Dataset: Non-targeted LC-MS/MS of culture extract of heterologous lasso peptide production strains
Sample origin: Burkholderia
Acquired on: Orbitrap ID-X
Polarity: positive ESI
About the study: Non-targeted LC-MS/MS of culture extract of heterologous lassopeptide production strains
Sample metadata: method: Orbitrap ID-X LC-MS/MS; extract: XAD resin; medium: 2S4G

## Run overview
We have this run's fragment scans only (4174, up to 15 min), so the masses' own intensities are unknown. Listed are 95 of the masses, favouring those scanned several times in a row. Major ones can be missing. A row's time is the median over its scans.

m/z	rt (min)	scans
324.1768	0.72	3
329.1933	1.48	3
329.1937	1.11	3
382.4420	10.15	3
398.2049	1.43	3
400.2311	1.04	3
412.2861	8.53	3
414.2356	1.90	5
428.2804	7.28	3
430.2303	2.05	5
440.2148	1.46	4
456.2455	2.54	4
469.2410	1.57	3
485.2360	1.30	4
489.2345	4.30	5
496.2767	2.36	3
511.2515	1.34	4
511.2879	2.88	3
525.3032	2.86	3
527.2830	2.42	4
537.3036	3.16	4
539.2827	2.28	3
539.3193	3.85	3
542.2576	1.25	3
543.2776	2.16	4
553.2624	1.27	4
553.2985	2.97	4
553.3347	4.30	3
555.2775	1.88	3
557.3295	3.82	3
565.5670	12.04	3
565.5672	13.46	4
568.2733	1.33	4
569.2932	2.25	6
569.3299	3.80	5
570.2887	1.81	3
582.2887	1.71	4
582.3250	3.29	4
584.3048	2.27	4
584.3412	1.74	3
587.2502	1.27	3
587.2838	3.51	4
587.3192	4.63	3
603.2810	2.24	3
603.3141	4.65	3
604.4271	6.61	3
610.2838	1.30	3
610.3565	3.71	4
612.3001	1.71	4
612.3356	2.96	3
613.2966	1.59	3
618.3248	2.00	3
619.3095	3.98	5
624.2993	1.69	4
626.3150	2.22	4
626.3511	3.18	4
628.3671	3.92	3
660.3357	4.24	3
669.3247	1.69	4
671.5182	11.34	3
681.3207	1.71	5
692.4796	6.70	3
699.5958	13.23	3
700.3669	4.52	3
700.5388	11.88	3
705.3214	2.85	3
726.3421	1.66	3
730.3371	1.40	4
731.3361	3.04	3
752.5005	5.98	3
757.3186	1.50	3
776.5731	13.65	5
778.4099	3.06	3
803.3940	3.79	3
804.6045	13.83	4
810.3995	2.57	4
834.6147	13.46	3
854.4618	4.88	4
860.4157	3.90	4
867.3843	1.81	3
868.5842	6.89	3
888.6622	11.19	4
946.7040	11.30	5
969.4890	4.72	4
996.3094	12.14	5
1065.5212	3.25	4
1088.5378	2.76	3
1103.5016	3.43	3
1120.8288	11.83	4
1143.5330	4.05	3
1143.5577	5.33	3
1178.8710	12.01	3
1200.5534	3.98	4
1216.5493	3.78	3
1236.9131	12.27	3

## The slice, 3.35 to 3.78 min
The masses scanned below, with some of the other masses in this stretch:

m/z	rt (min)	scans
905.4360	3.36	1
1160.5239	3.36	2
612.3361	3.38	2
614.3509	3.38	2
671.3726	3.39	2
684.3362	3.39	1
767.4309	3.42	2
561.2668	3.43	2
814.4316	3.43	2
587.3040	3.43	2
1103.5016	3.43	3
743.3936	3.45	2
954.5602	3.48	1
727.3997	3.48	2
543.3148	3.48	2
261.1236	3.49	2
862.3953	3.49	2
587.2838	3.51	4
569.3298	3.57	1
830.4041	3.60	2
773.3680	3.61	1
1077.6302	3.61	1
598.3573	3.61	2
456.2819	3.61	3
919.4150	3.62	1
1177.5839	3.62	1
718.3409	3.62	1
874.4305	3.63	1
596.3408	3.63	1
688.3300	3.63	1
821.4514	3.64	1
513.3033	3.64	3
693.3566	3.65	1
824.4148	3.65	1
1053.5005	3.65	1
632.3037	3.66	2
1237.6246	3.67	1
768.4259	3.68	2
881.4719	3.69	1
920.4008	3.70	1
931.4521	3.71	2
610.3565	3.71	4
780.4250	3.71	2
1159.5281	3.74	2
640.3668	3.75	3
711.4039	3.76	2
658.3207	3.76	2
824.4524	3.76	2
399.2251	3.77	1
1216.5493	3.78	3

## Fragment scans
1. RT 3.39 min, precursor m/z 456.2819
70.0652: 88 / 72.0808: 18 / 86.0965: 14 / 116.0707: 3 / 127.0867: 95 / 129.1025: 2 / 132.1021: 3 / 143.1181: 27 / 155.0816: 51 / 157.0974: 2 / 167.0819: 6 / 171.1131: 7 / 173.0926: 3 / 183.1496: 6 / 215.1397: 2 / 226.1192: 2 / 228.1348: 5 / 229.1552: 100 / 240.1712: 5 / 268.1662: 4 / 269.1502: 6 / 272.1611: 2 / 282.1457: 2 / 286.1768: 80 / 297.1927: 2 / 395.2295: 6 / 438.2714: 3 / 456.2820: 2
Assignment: [M+H]+ of C21H37N5O6; a weak lead is CCC(C)C(NC(=O)CNC(=O)C(CC(C)C)NC(=O)C1CCCN1C(=O)CN)C(=O)O or something close to it. Confidence 0.51. Likely class: Polypeptides.
Peak formulas, by exact mass:
70.0652 C4H8N+
72.0808 C4H10N+
86.0965 C5H12N+
143.1181 C7H15N2O+
167.0819 C8H11N2O2+
171.1131 C8H15N2O2+
183.1496 C10H19N2O+
228.1348 C10H18N3O3+
229.1552 C11H21N2O3+
240.1712 C12H22N3O2+
269.1502 C13H21N2O4+
286.1768 C13H24N3O4+
395.2295 C19H31N4O5+ (C2H7NO lost)
456.2820 C21H38N5O6+ precursor

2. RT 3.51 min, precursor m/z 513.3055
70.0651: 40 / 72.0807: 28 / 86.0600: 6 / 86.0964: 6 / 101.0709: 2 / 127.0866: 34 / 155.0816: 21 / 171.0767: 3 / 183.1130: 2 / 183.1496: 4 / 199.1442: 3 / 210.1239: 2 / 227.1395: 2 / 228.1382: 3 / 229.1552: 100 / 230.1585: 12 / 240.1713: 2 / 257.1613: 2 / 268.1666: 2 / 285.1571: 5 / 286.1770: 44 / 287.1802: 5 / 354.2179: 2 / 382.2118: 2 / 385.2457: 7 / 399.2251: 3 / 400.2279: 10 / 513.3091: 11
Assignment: Ion C23H41N6O7+, likely [M+H]+ of C23H40N6O7; structure open. Confidence 0.98. Likely class: Polypeptides.
Peak formulas, by exact mass:
70.0651 C4H8N+
72.0807 C4H10N+
86.0600 C4H8NO+
86.0964 C5H12N+
183.1496 C10H19N2O+
229.1552 C11H21N2O3+
286.1770 C13H24N3O4+
385.2457 C18H33N4O5+
513.3091 C23H41N6O7+ precursor

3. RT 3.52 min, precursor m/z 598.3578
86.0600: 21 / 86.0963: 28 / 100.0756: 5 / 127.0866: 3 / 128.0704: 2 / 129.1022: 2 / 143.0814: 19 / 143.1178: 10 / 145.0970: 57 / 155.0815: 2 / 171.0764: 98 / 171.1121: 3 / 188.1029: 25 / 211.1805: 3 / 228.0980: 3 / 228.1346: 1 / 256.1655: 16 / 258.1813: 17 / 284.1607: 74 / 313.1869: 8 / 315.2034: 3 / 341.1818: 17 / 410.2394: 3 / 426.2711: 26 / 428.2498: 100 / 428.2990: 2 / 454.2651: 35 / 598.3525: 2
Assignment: Ion C27H48N7O8+, likely [M+H]+ of C27H47N7O8; structure open. Confidence 0.82.
Peak formulas, by exact mass:
86.0600 C4H8NO+
86.0963 C5H12N+
100.0756 C5H10NO+
143.0814 C6H11N2O2+
143.1178 C7H15N2O+
145.0970 C6H13N2O2+
171.0764 C7H11N2O3+
188.1029 C7H14N3O3+
256.1655 C12H22N3O3+
258.1813 C12H24N3O3+
284.1607 C13H22N3O4+
341.1818 C15H25N4O5+
426.2711 C20H36N5O5+
428.2498 C19H34N5O6+
454.2651 C21H36N5O6+
598.3525 C27H48N7O8+ precursor

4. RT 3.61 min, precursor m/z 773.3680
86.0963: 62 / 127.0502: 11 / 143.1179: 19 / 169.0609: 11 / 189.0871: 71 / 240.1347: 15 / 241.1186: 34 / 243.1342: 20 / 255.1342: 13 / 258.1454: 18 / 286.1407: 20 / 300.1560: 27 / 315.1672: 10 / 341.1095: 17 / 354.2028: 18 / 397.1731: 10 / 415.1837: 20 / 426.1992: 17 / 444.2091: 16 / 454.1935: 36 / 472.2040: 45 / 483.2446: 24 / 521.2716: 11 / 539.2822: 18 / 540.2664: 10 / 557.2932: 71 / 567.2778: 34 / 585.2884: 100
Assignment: By mass alone: 169.0609 C7H9N2O3+, 143.1179 C7H15N2O+, 127.0502 C5H7N2O2+, 86.0963 C5H12N+. Commonly read as 86.0963 (leucine or isoleucine immonium), though other structures fit. Formula: undetermined. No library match.

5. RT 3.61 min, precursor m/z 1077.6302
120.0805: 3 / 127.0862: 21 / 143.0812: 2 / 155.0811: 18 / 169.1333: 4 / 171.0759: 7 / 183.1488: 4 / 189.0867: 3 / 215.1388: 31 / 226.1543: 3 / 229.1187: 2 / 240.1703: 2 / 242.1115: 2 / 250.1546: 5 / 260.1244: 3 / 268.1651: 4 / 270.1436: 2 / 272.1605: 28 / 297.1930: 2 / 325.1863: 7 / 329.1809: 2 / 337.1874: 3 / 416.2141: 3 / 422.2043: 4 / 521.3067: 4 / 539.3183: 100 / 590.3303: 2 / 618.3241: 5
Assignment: Ion formula probably C50H85N12O14+. This ion alone may not settle the call.

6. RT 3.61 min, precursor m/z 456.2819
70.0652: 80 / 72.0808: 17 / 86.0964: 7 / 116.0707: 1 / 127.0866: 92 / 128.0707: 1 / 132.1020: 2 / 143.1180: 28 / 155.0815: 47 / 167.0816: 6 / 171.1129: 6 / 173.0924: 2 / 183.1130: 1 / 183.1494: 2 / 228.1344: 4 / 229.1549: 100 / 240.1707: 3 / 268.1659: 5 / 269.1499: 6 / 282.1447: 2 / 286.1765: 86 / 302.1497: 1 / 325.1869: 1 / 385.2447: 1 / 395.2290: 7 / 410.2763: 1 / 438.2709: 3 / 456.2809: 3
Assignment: [M+H]+ of C21H37N5O6; a weak lead is CCC(C)C(NC(=O)CNC(=O)C(CC(C)C)NC(=O)C1CCCN1C(=O)CN)C(=O)O or something close to it. Confidence 0.51. Likely class: Polypeptides.
Peak formulas, by exact mass:
70.0652 C4H8N+
72.0808 C4H10N+
86.0964 C5H12N+
143.1180 C7H15N2O+
167.0816 C8H11N2O2+
171.1129 C8H15N2O2+
228.1344 C10H18N3O3+
229.1549 C11H21N2O3+
268.1659 C13H22N3O3+
269.1499 C13H21N2O4+
286.1765 C13H24N3O4+
395.2290 C19H31N4O5+ (C2H7NO lost)
456.2809 C21H38N5O6+ precursor

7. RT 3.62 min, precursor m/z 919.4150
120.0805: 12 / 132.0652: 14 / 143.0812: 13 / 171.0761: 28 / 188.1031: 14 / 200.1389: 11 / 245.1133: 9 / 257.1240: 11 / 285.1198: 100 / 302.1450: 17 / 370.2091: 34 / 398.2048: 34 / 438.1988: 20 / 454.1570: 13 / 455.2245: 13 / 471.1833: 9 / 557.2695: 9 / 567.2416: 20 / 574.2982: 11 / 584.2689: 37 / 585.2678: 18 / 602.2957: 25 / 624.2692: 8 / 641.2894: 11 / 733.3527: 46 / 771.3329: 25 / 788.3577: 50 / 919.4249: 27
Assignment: By mass alone: 171.0761 C7H11N2O3+, 143.0812 C6H11N2O2+, 132.0652 C5H10NO3+, 120.0805 C8H10N+. Formula: undetermined. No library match.

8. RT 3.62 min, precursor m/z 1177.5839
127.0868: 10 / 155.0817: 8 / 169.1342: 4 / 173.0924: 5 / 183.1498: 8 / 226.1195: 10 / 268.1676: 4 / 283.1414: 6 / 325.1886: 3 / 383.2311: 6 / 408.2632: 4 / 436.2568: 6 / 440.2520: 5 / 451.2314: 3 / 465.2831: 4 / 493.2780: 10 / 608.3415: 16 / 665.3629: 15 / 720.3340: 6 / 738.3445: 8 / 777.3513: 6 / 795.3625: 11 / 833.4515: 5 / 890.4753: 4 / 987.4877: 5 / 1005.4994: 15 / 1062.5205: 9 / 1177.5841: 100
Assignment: By mass alone: 173.0924 C7H13N2O3+, 169.1342 C9H17N2O+. Formula: undetermined. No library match.

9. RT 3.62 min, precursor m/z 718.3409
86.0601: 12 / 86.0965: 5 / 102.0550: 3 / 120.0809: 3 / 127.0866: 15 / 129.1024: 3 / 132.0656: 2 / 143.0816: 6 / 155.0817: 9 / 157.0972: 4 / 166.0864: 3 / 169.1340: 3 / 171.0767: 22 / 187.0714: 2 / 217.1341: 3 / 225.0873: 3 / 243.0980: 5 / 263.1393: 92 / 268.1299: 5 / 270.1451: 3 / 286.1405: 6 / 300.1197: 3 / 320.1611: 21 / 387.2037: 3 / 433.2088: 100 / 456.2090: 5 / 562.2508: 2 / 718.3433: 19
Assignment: By mass alone: 171.0767 C7H11N2O3+, 143.0816 C6H11N2O2+, 86.0965 C5H12N+, 86.0601 C4H8NO+. Tentative formulas, best first: C33H48N7O11+ 0.11. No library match.

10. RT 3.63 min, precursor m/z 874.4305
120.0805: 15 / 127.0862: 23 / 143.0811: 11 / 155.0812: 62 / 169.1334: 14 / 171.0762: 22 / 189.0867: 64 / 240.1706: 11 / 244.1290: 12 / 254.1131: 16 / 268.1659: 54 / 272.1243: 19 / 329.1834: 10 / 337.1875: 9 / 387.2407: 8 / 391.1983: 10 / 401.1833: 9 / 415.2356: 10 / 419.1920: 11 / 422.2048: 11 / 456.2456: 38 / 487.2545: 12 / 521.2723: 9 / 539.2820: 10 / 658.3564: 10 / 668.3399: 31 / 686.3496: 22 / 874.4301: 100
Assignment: By mass alone: 171.0762 C7H11N2O3+, 169.1334 C9H17N2O+, 143.0811 C6H11N2O2+, 120.0805 C8H10N+. Commonly read as 120.0805 (phenylalanine immonium), though other structures fit. Formula: undetermined. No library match.

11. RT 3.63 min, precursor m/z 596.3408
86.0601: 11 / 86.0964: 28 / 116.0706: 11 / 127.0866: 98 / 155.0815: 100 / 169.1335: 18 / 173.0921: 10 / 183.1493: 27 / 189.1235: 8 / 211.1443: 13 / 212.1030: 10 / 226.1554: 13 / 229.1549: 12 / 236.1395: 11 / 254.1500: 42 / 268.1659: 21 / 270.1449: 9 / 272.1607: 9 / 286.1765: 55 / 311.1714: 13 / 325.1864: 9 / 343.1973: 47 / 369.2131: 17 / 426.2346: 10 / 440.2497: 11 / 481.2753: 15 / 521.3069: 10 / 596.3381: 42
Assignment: Ion C27H46N7O8+, likely [M+H]+ of C27H45N7O8; structure open. Confidence 0.78. Likely class: Polypeptides.
Peak formulas, by exact mass:
86.0601 C4H8NO+
86.0964 C5H12N+
116.0706 C5H10NO2+
169.1335 C9H17N2O+
173.0921 C7H13N2O3+
183.1493 C10H19N2O+
189.1235 C8H17N2O3+
211.1443 C11H19N2O2+
212.1030 C9H14N3O3+
226.1554 C11H20N3O2+
229.1549 C11H21N2O3+
236.1395 C12H18N3O2+
254.1500 C12H20N3O3+
268.1659 C13H22N3O3+
270.1449 C12H20N3O4+
272.1607 C12H22N3O4+
343.1973 C15H27N4O5+
369.2131 C17H29N4O5+
426.2346 C19H32N5O6+
440.2497 C20H34N5O6+
481.2753 C22H37N6O6+
521.3069 C25H41N6O6+ (C2H5NO2 lost)
596.3381 C27H46N7O8+ precursor

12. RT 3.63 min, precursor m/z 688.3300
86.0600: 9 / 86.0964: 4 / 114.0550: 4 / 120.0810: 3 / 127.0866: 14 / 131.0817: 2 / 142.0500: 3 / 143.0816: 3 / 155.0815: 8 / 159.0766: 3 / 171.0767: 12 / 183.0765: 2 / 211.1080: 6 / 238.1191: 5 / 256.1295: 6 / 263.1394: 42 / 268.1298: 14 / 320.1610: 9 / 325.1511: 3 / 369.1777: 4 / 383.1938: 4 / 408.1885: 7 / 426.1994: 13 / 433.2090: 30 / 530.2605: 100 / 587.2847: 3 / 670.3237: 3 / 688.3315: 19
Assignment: By mass alone: 171.0767 C7H11N2O3+, 86.0600 C4H8NO+. Formula: undetermined. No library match.

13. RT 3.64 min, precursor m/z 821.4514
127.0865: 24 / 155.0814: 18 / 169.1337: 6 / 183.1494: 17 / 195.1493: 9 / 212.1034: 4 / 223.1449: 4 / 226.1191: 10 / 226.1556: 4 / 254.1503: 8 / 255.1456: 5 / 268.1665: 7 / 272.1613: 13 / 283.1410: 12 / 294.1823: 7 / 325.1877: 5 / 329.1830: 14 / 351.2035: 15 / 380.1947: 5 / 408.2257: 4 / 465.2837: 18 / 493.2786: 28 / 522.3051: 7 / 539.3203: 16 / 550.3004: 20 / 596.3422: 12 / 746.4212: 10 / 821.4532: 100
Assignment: Precursor loses C2H5NO2 to 746.4212. By mass alone: 169.1337 C9H17N2O+. Formula: undetermined. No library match.

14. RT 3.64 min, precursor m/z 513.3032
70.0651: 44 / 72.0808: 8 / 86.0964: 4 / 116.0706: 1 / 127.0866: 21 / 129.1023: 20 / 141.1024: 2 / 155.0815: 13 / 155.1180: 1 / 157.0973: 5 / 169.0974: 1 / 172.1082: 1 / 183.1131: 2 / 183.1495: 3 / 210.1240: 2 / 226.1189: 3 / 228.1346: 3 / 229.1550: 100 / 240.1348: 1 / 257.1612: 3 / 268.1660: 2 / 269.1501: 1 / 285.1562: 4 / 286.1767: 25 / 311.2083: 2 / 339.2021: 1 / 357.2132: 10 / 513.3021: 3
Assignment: Ion C23H41N6O7+, likely [M+H]+ of C23H40N6O7; structure open. Confidence 0.99. Likely class: Polypeptides.
Peak formulas, by exact mass:
70.0651 C4H8N+
72.0808 C4H10N+
129.1023 C6H13N2O+
157.0973 C7H13N2O2+
229.1550 C11H21N2O3+
285.1562 C12H21N4O4+
286.1767 C13H24N3O4+
357.2132 C16H29N4O5+
513.3021 C23H41N6O7+ precursor

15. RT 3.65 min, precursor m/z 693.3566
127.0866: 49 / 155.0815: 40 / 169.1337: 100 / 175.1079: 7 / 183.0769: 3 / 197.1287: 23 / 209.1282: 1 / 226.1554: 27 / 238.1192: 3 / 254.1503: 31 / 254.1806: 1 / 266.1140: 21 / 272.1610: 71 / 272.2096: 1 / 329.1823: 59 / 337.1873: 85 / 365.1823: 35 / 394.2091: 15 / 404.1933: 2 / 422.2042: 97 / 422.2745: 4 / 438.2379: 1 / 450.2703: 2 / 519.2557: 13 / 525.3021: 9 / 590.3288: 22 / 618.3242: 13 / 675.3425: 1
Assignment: Ion C31H49N8O10+, likely [M+H]+ of C31H48N8O10; structure open. Confidence 0.77.
Peak formulas, by exact mass:
169.1337 C9H17N2O+
175.1079 C7H15N2O3+
197.1287 C10H17N2O2+
226.1554 C11H20N3O2+
254.1503 C12H20N3O3+
422.2042 C19H28N5O6+
422.2745 C20H40NO8+
519.2557 C24H35N6O7+
525.3021 C24H41N6O7+
590.3288 C28H44N7O7+
618.3242 C29H44N7O8+ (C2H5NO2 lost)

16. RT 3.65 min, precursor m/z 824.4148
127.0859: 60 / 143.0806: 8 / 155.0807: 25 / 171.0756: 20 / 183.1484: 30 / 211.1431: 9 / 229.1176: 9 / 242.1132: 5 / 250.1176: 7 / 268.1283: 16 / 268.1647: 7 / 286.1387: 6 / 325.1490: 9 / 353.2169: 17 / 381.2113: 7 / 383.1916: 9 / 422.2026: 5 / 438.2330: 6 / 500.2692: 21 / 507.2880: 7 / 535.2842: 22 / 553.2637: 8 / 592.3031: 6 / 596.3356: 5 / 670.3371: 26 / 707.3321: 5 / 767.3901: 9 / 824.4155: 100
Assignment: Ion C36H58N9O13+, likely [M+H]+ of C36H57N9O13; structure open. Confidence 0.77.
Peak formulas, by exact mass:
171.0756 C7H11N2O3+
183.1484 C10H19N2O+
211.1431 C9H17N5O+•
229.1176 C10H17N2O4+
242.1132 C10H16N3O4+
250.1176 C10H14N6O2+•
325.1490 C13H25O9+
353.2169 C16H33O8+
381.2113 C17H33O9+
438.2330 C19H36NO10+
670.3371 C24H48N9O13+
824.4155 C36H58N9O13+ precursor

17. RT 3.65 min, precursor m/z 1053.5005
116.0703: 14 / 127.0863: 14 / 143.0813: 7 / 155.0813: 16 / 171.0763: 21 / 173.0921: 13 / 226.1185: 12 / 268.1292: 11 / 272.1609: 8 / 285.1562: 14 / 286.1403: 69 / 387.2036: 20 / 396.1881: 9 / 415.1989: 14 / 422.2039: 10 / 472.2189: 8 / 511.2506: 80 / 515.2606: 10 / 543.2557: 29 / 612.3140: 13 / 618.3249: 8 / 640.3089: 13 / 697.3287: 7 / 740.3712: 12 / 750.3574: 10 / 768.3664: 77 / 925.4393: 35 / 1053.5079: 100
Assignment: By mass alone: 173.0921 C7H13N2O3+, 171.0763 C7H11N2O3+, 143.0813 C6H11N2O2+, 116.0703 C5H10NO2+. Formula: undetermined. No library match.

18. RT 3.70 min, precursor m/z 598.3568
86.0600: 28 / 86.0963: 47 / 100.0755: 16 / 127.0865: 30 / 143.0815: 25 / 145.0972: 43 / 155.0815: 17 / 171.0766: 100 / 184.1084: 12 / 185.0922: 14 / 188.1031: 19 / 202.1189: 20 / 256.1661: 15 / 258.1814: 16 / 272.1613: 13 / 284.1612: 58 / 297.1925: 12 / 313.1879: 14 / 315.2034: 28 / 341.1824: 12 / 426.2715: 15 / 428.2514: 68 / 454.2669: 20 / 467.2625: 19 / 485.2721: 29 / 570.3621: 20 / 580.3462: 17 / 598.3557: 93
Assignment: Ion C27H48N7O8+, likely [M+H]+ of C27H47N7O8; structure open. Confidence 0.80.
Peak formulas, by exact mass:
86.0600 C4H8NO+
86.0963 C5H12N+
100.0755 C5H10NO+
143.0815 C6H11N2O2+
145.0972 C6H13N2O2+
171.0766 C7H11N2O3+
184.1084 C8H14N3O2+
185.0922 C8H13N2O3+
188.1031 C7H14N3O3+
202.1189 C8H16N3O3+
256.1661 C12H22N3O3+
258.1814 C12H24N3O3+
297.1925 C14H25N4O3+
313.1879 C14H25N4O4+
315.2034 C14H27N4O4+
341.1824 C15H25N4O5+
426.2715 C20H36N5O5+
428.2514 C19H34N5O6+
454.2669 C21H36N5O6+
485.2721 C21H37N6O7+
570.3621 C26H48N7O7+ (CO lost)
580.3462 C27H46N7O7+ (H2O lost)
598.3557 C27H48N7O8+ precursor

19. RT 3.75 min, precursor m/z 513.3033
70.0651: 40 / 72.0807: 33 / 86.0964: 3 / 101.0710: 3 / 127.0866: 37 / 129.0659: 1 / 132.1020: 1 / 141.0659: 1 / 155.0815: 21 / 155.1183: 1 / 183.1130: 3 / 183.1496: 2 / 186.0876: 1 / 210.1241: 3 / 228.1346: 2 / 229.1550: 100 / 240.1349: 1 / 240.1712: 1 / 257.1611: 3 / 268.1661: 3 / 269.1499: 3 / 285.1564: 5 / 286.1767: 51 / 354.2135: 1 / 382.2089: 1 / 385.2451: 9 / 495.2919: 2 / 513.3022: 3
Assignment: Ion C23H41N6O7+, likely [M+H]+ of C23H40N6O7; structure open. Confidence 0.99. Likely class: Polypeptides.
Peak formulas, by exact mass:
70.0651 C4H8N+
72.0807 C4H10N+
229.1550 C11H21N2O3+
285.1564 C12H21N4O4+
286.1767 C13H24N3O4+
385.2451 C18H33N4O5+
513.3022 C23H41N6O7+ precursor

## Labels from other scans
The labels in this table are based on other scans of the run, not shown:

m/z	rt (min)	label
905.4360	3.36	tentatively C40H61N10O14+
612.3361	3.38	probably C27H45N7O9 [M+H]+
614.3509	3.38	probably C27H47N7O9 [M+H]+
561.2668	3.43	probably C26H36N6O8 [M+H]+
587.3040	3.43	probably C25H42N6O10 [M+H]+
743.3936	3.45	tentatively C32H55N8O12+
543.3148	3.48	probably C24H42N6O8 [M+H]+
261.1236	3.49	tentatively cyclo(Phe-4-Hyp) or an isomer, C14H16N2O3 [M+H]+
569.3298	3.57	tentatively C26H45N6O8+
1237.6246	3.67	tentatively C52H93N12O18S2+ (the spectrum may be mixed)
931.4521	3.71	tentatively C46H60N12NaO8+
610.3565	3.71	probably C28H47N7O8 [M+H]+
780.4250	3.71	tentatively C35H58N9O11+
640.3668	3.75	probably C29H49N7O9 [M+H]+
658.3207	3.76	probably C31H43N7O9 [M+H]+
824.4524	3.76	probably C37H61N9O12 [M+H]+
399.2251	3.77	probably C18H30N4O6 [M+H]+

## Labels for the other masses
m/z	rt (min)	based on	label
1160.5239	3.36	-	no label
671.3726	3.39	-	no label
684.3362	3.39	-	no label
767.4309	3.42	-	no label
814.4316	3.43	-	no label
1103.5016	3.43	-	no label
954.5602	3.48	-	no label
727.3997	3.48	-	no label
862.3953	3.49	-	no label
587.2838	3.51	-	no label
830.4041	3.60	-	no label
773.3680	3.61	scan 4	no label
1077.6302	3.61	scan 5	tentatively C50H85N12O14+
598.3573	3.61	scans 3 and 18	probably C27H47N7O8 [M+H]+
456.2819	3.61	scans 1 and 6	tentatively CCC(C)C(NC(=O)CNC(=O)C(CC(C)C)NC(=O)C1CCCN1C(=O)CN)C(=O)O or an isomer, C21H37N5O6 [M+H]+
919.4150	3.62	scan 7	no label
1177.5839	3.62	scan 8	no label
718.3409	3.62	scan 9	no label
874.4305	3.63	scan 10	no label
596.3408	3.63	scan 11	probably C27H45N7O8 [M+H]+
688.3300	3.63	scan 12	no label
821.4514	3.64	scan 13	no label
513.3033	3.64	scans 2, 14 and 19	probably C23H40N6O7 [M+H]+
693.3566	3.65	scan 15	probably C31H48N8O10 [M+H]+
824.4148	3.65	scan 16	probably C36H57N9O13 [M+H]+
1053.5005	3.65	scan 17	no label
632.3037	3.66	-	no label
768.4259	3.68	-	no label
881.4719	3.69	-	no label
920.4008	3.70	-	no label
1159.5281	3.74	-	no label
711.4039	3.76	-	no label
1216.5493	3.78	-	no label